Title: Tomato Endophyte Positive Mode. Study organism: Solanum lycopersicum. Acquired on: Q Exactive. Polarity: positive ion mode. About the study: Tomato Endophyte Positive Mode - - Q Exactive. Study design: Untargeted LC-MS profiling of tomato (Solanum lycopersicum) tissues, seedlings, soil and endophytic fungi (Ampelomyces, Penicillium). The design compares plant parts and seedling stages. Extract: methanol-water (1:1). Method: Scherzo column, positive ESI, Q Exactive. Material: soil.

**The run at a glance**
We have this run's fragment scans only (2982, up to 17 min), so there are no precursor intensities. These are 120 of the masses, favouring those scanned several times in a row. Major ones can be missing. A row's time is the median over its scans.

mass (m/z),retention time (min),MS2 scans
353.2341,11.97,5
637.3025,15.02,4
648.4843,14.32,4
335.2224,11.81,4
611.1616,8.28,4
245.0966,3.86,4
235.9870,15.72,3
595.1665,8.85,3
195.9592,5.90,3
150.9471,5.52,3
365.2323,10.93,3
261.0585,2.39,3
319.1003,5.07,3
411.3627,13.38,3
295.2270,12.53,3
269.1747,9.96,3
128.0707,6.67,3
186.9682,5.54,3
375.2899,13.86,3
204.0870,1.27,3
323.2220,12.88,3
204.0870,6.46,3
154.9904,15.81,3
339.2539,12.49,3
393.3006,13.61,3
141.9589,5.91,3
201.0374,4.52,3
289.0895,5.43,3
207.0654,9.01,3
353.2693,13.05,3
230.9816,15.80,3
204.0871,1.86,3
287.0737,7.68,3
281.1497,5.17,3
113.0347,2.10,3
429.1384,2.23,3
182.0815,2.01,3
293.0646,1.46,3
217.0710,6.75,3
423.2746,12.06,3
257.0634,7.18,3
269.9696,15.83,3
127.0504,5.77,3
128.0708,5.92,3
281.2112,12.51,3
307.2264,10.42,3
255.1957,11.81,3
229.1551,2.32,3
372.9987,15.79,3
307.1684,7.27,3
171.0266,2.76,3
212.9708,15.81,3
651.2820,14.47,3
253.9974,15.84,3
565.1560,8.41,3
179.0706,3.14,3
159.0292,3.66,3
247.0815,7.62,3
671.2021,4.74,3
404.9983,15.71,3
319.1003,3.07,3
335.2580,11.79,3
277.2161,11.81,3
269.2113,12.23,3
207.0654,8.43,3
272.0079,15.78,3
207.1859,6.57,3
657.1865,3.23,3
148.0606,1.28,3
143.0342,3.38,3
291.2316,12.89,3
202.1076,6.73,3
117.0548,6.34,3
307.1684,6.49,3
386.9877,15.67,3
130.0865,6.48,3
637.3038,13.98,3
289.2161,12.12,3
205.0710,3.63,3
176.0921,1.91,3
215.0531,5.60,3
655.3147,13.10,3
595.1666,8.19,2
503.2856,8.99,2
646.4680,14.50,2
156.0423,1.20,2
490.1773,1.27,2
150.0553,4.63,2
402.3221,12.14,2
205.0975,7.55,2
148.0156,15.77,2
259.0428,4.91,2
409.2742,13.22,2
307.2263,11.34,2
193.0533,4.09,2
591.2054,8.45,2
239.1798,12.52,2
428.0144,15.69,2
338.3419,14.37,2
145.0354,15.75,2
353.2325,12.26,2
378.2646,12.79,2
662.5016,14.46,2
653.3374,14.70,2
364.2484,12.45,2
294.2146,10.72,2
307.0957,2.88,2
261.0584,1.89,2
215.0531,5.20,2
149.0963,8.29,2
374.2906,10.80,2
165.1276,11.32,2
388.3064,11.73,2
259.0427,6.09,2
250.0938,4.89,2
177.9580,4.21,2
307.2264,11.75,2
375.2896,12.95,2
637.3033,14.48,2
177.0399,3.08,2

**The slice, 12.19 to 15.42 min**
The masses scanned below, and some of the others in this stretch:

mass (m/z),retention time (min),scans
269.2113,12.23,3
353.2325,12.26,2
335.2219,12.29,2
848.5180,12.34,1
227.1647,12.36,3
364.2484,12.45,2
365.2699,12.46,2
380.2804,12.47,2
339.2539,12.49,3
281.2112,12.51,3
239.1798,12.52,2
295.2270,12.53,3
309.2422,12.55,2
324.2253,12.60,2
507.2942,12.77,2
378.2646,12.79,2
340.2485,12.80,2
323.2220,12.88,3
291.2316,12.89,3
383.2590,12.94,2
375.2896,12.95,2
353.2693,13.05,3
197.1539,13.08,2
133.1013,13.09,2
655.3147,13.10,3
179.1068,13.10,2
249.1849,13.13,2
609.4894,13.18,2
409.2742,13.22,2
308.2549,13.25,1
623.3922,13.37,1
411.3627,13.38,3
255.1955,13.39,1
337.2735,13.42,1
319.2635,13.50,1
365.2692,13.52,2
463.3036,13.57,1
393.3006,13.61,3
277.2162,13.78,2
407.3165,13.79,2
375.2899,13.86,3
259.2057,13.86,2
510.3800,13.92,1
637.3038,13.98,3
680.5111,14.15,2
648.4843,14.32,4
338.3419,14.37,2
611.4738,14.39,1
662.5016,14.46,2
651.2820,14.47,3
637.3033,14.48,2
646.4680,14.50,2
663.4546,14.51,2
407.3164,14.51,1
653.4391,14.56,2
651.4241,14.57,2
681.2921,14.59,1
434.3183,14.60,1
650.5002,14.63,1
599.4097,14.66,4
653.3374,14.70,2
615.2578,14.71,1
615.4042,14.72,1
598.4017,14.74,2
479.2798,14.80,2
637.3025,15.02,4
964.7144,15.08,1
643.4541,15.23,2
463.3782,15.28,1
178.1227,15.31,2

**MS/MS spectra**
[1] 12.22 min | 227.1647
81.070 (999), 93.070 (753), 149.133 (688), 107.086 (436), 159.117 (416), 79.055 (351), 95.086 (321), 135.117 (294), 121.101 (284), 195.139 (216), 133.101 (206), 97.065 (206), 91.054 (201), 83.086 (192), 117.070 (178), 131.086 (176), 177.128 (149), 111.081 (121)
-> The ion is C13H23O3+.
Fragment ions:
- 79.055: C6H7+
- 81.070: C6H9+
- 83.086: C6H11+
- 91.054: C7H7+
- 93.070: C7H9+
- 95.086: C7H11+
- 97.065: C6H9O+
- 107.086: C8H11+
- 111.081: C7H11O+
- 117.070: C9H9+
- 121.101: C9H13+
- 131.086: C10H11+
- 133.101: C10H13+
- 135.117: C10H15+ loss of C3H8O3
- 149.133: C11H17+ loss of C2H6O3
- 159.117: C12H15+
- 177.128: C12H17O+
- 195.139: C12H19O2+ loss of CH4O

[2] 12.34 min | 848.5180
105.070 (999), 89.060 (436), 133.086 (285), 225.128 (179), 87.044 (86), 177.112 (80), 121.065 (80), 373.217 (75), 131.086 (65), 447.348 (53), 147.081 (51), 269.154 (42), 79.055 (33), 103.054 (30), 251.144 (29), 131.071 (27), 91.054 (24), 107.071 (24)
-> Tentative composition C46H74NO13+.
Fragment ions:
- 87.044: C4H7O2+
- 105.070: C8H9+
- 121.065: C8H9O+
- 131.086: C10H11+
- 147.081: C10H11O+
- 225.128: C16H17O+
- 269.154: C18H21O2+
- 373.217: C26H29O2+
- 447.348: C28H47O4+

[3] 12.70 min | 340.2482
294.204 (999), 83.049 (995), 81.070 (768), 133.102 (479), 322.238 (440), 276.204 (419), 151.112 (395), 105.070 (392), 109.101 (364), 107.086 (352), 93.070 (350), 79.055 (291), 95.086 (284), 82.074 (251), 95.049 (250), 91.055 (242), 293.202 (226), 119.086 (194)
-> The ion is C19H34NO4+.
Fragment ions:
- 79.055: C6H7+
- 81.070: C6H9+
- 83.049: C5H7O+
- 91.055: C7H7+
- 93.070: C7H9+
- 95.049: C6H7O+
- 95.086: C7H11+
- 105.070: C8H9+
- 107.086: C8H11+
- 109.101: C8H13+
- 119.086: C9H11+
- 133.102: C10H13+
- 151.112: C10H15O+
- 322.238: C19H32NO3+ loss of H2O

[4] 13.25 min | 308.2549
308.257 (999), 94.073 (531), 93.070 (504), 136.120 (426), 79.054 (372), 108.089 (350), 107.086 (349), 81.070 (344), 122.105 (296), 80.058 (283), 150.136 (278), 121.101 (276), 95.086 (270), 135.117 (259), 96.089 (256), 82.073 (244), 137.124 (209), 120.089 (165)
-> By mass alone: 107.086 C8H11+, 95.086 C7H11+, 93.070 C7H9+, 81.070 C6H9+, 79.054 C6H7+.

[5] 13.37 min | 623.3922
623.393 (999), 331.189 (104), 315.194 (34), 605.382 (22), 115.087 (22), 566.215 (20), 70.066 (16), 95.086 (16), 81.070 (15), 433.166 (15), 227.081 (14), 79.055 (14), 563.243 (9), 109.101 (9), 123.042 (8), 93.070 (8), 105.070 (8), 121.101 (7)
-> Precursor loses H2O to 605.382. By mass alone: 121.101 C9H13+, 115.087 C5H11N2O+, 109.101 C8H13+, 105.070 C8H9+, 95.086 C7H11+, 93.070 C7H9+, 81.070 C6H9+, 79.055 C6H7+, 70.066 C4H8N+. Often a marker: 70.066 (proline immonium); isomers are possible. Candidate ion formulas, none certain: C34H51N6O5+ 0.22.

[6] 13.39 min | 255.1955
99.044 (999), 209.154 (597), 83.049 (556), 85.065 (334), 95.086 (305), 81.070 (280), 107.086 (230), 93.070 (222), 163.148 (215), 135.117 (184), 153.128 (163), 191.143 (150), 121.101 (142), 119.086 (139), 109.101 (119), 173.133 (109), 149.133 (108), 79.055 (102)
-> Likely formula C15H26O3 ([M+H]+, ion C15H27O3+).
Fragment ions:
- 79.055: C6H7+
- 81.070: C6H9+
- 83.049: C5H7O+
- 85.065: C5H9O+
- 93.070: C7H9+
- 95.086: C7H11+
- 99.044: C5H7O2+
- 107.086: C8H11+
- 109.101: C8H13+
- 119.086: C9H11+
- 121.101: C9H13+
- 135.117: C10H15+
- 149.133: C11H17+
- 153.128: C10H17O+
- 163.148: C12H19+ loss of C3H8O3
- 173.133: C13H17+
- 191.143: C13H19O+
- 209.154: C13H21O2+ loss of C2H6O

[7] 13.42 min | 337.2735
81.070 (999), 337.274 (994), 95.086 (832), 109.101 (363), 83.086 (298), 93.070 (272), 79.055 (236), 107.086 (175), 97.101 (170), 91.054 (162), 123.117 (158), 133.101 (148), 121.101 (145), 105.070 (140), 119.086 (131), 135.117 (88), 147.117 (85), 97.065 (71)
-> A weak lead: MG 18:2, C21H38O4, [M+H-H2O]+.
Fragment ions:
- 79.055: C6H7+
- 81.070: C6H9+
- 83.086: C6H11+
- 91.054: C7H7+
- 93.070: C7H9+
- 95.086: C7H11+
- 97.065: C6H9O+
- 97.101: C7H13+
- 105.070: C8H9+
- 107.086: C8H11+
- 109.101: C8H13+
- 119.086: C9H11+
- 121.101: C9H13+
- 123.117: C9H15+
- 133.101: C10H13+
- 135.117: C10H15+
- 147.117: C11H15+
- 337.274: C21H37O3+ (precursor)

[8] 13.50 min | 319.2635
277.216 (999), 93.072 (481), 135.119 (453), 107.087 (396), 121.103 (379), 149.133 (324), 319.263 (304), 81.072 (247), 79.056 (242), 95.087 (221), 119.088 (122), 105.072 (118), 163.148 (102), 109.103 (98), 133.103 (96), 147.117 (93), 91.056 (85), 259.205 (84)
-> Elutes with scan 7, and the two masses fit one molecule, C21H38O4, as [M+H-H2O]+ there and [M+H-2H2O]+ here. So this ion is probably C21H35O2+.

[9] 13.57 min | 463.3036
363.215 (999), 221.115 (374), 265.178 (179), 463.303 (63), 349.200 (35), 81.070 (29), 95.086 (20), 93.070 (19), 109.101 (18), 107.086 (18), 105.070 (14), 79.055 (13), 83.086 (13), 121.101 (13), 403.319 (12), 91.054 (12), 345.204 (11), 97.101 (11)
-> Likely formula C25H44O6 ([M+Na]+, ion C25H44NaO6+).
Fragment ions:
- 221.115: C11H18NaO3+
- 265.178: C14H26NaO3+
- 363.215: C19H32NaO5+
- 463.303: C25H44NaO6+ (precursor)

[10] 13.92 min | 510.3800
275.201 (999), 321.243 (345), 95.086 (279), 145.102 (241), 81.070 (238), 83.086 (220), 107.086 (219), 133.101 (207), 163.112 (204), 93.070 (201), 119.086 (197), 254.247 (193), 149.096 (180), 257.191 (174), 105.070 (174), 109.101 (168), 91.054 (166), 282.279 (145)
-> Tentative composition C29H52NO6+.
Fragment ions:
- 81.070: C6H9+
- 83.086: C6H11+
- 91.054: C7H7+
- 93.070: C7H9+
- 95.086: C7H11+
- 105.070: C8H9+
- 107.086: C8H11+
- 109.101: C8H13+
- 119.086: C9H11+
- 133.101: C10H13+
- 145.102: C11H13+
- 149.096: C10H13O+
- 163.112: C11H15O+
- 257.191: C18H25O+
- 275.201: C18H27O2+
- 282.279: C18H36NO+
- 321.243: C20H33O3+

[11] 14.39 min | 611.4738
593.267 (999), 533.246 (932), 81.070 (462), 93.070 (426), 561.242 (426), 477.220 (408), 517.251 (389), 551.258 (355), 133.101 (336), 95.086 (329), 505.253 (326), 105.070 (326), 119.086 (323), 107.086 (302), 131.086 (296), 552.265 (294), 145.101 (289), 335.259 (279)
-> By mass alone: 145.101 C11H13+, 133.101 C10H13+, 131.086 C10H11+, 119.086 C9H11+, 107.086 C8H11+, 105.070 C8H9+, 95.086 C7H11+, 93.070 C7H9+, 81.070 C6H9+.

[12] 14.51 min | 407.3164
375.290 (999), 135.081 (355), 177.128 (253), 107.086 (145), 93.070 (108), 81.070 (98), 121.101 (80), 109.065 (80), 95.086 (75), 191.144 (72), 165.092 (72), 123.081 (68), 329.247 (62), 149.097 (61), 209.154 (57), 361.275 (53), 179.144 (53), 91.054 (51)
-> The ion is C25H43O4+.
Fragment ions:
- 81.070: C6H9+
- 91.054: C7H7+
- 93.070: C7H9+
- 95.086: C7H11+
- 107.086: C8H11+
- 109.065: C7H9O+
- 121.101: C9H13+
- 123.081: C8H11O+
- 135.081: C9H11O+
- 149.097: C10H13O+
- 165.092: C10H13O2+
- 177.128: C12H17O+
- 179.144: C12H19O+
- 191.144: C13H19O+
- 209.154: C13H21O2+
- 329.247: C22H33O2+
- 361.275: C23H37O3+ loss of C2H6O
- 375.290: C24H39O3+ loss of CH4O

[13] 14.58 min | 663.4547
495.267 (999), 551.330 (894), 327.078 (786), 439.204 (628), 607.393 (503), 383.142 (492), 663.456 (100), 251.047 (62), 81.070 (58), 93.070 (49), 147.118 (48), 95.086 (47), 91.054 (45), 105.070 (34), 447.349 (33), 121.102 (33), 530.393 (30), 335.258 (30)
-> Precursor loses C4H8 to 607.393. By mass alone: 81.070 C6H9+. Candidate ion formulas, none certain: C42H64O4P+ 0.46.

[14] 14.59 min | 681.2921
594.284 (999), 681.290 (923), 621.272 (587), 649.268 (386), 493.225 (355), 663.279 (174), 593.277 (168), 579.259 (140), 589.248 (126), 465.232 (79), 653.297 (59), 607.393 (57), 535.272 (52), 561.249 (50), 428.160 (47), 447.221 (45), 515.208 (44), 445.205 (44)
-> Tentative composition C38H41N4O8+.
Fragment ions:
- 428.160: C25H22N3O4+
- 465.232: C34H29N2+
- 589.248: C35H33N4O5+ loss of C3H8O3
- 593.277: C35H37N4O5+ loss of C3H4O3
- 621.272: C36H37N4O6+ loss of C2H4O2
- 649.268: C37H37N4O7+ loss of CH4O
- 653.297: C37H41N4O7+ loss of CO
- 681.290: C38H41N4O8+ (precursor)

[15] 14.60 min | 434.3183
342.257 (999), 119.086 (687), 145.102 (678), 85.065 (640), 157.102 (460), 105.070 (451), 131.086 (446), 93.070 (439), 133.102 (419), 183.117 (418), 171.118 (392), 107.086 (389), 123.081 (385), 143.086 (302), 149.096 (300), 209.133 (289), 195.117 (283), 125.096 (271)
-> By mass alone: 171.118 C13H15+, 157.102 C12H13+, 149.096 C10H13O+, 145.102 C11H13+, 143.086 C11H11+, 133.102 C10H13+, 131.086 C10H11+, 125.096 C8H13O+, 119.086 C9H11+, 107.086 C8H11+, 105.070 C8H9+, 93.070 C7H9+, 85.065 C5H9O+. Candidate ion formulas, none certain: C26H45NO2P+ 0.14.

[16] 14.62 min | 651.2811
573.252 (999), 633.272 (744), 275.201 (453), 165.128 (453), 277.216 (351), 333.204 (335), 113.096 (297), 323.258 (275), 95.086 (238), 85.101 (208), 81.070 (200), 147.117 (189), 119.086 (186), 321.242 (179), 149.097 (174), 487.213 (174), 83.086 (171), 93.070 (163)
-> Likely formula C37H38N4O7 ([M+H]+, ion C37H39N4O7+). Likely class: Tetrapyrroles and derivatives. This scan alone may not settle the call.
Fragment ions:
- 81.070: C6H9+
- 83.086: C6H11+
- 85.101: C6H13+
- 93.070: C7H9+
- 95.086: C7H11+
- 113.096: C7H13O+
- 119.086: C9H11+
- 147.117: C11H15+
- 149.097: C10H13O+
- 165.128: C11H17O+
- 275.201: C18H27O2+
- 277.216: C18H29O2+
- 573.252: C35H33N4O4+ loss of C2H6O3
- 633.272: C37H37N4O6+ loss of H2O

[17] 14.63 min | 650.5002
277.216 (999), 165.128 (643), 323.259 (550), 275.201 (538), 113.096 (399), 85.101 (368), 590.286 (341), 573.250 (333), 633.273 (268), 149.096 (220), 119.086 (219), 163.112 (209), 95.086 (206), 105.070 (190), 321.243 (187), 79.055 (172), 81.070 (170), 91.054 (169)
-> Candidate ion formulas, none certain: C38H68NO7+ 0.59. The first would be C38H67NO7 as [M+H]+. If C38H68NO7+: assigned ions: 323.259 C20H35O3+, 321.243 C20H33O3+, 277.216 C18H29O2+, 275.201 C18H27O2+, 165.128 C11H17O+, 163.112 C11H15O+, 149.096 C10H13O+, 119.086 C9H11+, 113.096 C7H13O+, 105.070 C8H9+, 95.086 C7H11+, 91.054 C7H7+, 85.101 C6H13+, 81.070 C6H9+, 79.055 C6H7+.

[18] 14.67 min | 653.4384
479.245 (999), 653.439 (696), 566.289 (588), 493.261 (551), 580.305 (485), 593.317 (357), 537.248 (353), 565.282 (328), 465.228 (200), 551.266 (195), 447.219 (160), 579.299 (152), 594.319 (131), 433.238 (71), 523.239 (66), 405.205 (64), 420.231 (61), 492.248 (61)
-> Tentative composition C38H62NaO7+. This ion alone may not settle the call. Some main peaks are unassigned, so the spectrum may be mixed.

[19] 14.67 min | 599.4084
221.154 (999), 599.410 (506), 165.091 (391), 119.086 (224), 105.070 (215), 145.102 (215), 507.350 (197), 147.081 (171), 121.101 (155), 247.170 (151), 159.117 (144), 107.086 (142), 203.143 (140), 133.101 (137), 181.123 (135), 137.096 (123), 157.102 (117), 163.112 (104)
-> Tentative composition C40H55O4+.
Fragment ions:
- 105.070: C8H9+
- 107.086: C8H11+
- 119.086: C9H11+
- 121.101: C9H13+
- 133.101: C10H13+
- 137.096: C9H13O+
- 145.102: C11H13+
- 147.081: C10H11O+
- 157.102: C12H13+
- 159.117: C12H15+
- 163.112: C11H15O+
- 165.091: C10H13O2+
- 181.123: C11H17O2+
- 203.143: C14H19O+
- 221.154: C14H21O2+
- 247.170: C16H23O2+
- 507.350: C33H47O4+ loss of C7H8
- 599.410: C40H55O4+ (precursor)

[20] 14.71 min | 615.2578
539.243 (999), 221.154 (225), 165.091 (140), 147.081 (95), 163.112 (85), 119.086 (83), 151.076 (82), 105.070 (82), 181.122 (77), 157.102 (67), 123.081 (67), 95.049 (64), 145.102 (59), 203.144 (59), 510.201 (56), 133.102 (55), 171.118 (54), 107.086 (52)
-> By mass alone: 171.118 C13H15+, 157.102 C12H13+, 151.076 C9H11O2+, 145.102 C11H13+, 133.102 C10H13+, 123.081 C8H11O+, 119.086 C9H11+, 107.086 C8H11+, 105.070 C8H9+, 95.049 C6H7O+. Candidate ion formulas, none certain: C36H39O9+ 0.18.

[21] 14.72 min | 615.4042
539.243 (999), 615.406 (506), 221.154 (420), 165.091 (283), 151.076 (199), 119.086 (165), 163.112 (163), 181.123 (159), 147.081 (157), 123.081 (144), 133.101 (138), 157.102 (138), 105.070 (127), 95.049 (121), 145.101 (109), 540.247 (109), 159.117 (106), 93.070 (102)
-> By mass alone: 163.112 C11H15O+, 159.117 C12H15+, 157.102 C12H13+, 145.101 C11H13+, 133.101 C10H13+, 123.081 C8H11O+, 119.086 C9H11+, 105.070 C8H9+, 95.049 C6H7O+, 93.070 C7H9+.

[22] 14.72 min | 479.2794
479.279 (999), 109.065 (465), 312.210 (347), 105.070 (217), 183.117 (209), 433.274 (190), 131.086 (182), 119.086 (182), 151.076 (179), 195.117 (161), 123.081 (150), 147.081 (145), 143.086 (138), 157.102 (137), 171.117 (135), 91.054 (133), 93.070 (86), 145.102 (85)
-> The ion is C30H39O5+.
Fragment ions:
- 91.054: C7H7+
- 93.070: C7H9+
- 105.070: C8H9+
- 109.065: C7H9O+
- 119.086: C9H11+
- 123.081: C8H11O+
- 131.086: C10H11+
- 143.086: C11H11+
- 145.102: C11H13+
- 147.081: C10H11O+
- 151.076: C9H11O2+
- 157.102: C12H13+
- 171.117: C13H15+
- 183.117: C14H15+
- 195.117: C15H15+
- 312.210: C21H28O2+•
- 433.274: C29H37O3+ loss of CH2O2
- 479.279: C30H39O5+ (precursor)

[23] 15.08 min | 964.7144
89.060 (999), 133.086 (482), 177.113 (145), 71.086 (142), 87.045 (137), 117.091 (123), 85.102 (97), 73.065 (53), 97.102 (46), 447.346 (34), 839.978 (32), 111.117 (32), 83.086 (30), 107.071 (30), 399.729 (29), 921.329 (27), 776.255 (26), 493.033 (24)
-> Likely formula C48H98O17 ([M+NH4]+, ion C48H102NO17+).
Fragment ions:
- 71.086: C5H11+
- 73.065: C4H9O+
- 85.102: C6H13+
- 87.045: C4H7O2+
- 89.060: C4H9O2+
- 97.102: C7H13+
- 117.091: C6H13O2+
- 133.086: C6H13O3+
- 177.113: C8H17O4+

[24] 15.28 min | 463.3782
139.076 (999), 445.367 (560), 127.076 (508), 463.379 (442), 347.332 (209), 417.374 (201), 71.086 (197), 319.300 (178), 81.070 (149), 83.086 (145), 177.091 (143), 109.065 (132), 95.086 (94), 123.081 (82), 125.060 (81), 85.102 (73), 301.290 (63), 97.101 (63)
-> Tentative composition C29H51O4+.
Fragment ions:
- 71.086: C5H11+
- 81.070: C6H9+
- 83.086: C6H11+
- 85.102: C6H13+
- 95.086: C7H11+
- 97.101: C7H13+
- 109.065: C7H9O+
- 123.081: C8H11O+
- 125.060: C7H9O2+
- 127.076: C7H11O2+
- 139.076: C8H11O2+
- 177.091: C11H13O2+
- 301.290: C22H37+
- 319.300: C22H39O+
- 347.332: C24H43O+
- 417.374: C28H49O2+ loss of CH2O2
- 445.367: C29H49O3+ loss of H2O
- 463.379: C29H51O4+ (precursor)

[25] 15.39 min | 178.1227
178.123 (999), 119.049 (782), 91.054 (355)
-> The ion is C11H16NO+.
Fragment ions:
- 91.054: C7H7+ loss of C4H9NO
- 119.049: C8H7O+ loss of C3H9N
- 178.123: C11H16NO+ (precursor)
Chance of each structure for C11H16NO [M]+:
- trimethyl(phenacyl)azanium, C[N+](C)(C)CC(=O)c1ccccc1, p=0.28
- (2-formylphenyl)methyl-trimethylazanium, C[N+](C)(C)Cc1ccccc1C=O, p=0.18
- [(E)-2-(4-hydroxyphenyl)ethenyl]-trimethylazanium, C[N+](C)(C)C=Cc1ccc(O)cc1, p=0.13
- trimethyl-(4-methylbenzoyl)azanium, Cc1ccc(C(=O)[N+](C)(C)C)cc1, p=0.05
- none of these, p=0.36

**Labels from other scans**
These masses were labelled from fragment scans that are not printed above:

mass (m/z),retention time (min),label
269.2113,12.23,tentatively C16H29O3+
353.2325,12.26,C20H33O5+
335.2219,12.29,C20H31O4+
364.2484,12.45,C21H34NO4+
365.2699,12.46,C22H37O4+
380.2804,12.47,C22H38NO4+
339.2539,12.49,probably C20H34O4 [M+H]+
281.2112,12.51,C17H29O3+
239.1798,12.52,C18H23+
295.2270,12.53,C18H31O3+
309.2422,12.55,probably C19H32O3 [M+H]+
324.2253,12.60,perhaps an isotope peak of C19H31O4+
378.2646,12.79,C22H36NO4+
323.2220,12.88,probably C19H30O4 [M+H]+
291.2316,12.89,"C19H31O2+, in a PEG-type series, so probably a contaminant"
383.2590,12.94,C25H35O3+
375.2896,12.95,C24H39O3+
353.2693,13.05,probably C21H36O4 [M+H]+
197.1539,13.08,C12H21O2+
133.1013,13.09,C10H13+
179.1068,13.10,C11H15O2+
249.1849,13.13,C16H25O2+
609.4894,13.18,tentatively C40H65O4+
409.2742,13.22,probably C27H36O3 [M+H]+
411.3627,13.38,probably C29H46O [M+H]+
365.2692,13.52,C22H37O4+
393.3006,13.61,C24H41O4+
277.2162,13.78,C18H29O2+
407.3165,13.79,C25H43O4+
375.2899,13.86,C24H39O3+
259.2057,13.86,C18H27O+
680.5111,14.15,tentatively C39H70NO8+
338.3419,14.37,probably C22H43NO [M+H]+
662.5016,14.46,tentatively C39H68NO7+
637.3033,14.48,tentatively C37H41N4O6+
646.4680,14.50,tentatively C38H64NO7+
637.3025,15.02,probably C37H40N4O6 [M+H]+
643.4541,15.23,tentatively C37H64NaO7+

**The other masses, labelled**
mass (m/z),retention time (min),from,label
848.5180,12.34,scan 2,tentatively C46H74NO13+
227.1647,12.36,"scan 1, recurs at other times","C13H23O3+ (perhaps background, or a peak's tail)"
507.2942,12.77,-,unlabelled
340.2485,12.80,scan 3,C19H34NO4+
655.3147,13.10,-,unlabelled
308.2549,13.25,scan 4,unlabelled
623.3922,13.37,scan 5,unlabelled
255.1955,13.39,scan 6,probably C15H26O3 [M+H]+
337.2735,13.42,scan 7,"tentatively MG 18:2, C21H38O4 [M+H-H2O]+"
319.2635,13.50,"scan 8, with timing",probably [M+H-2H2O]+ of the molecule that gives 337.2735 (tentatively MG 18:2)
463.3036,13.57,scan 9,probably C25H44O6 [M+Na]+
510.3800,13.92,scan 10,tentatively C29H52NO6+
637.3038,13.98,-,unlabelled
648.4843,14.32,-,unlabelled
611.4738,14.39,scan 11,unlabelled
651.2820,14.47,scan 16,probably C37H38N4O7 [M+H]+
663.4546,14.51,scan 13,unlabelled
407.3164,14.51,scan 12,C25H43O4+
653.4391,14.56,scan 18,tentatively C38H62NaO7+ (the spectrum may be mixed)
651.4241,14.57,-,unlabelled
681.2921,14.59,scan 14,tentatively C38H41N4O8+
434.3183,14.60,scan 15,unlabelled
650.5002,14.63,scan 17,unlabelled
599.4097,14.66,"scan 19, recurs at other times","tentatively C40H55O4+ (perhaps background, or a peak's tail)"
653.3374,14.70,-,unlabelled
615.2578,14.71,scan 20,unlabelled
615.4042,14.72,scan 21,unlabelled
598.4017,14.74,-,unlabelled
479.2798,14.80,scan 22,C30H39O5+
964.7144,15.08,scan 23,"probably C48H98O17 [M+NH4]+, in a PEG-type series, so probably a contaminant"
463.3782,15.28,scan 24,tentatively C29H51O4+
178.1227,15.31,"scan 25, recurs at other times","C11H16NO+ (perhaps background, or a peak's tail)"

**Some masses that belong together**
- At 13.42 min, 2 masses probably come from one molecule, tentatively MG 18:2 (C21H38O4): 337.2735 [M+H-H2O]+ and 319.2635 [M+H-2H2O]+.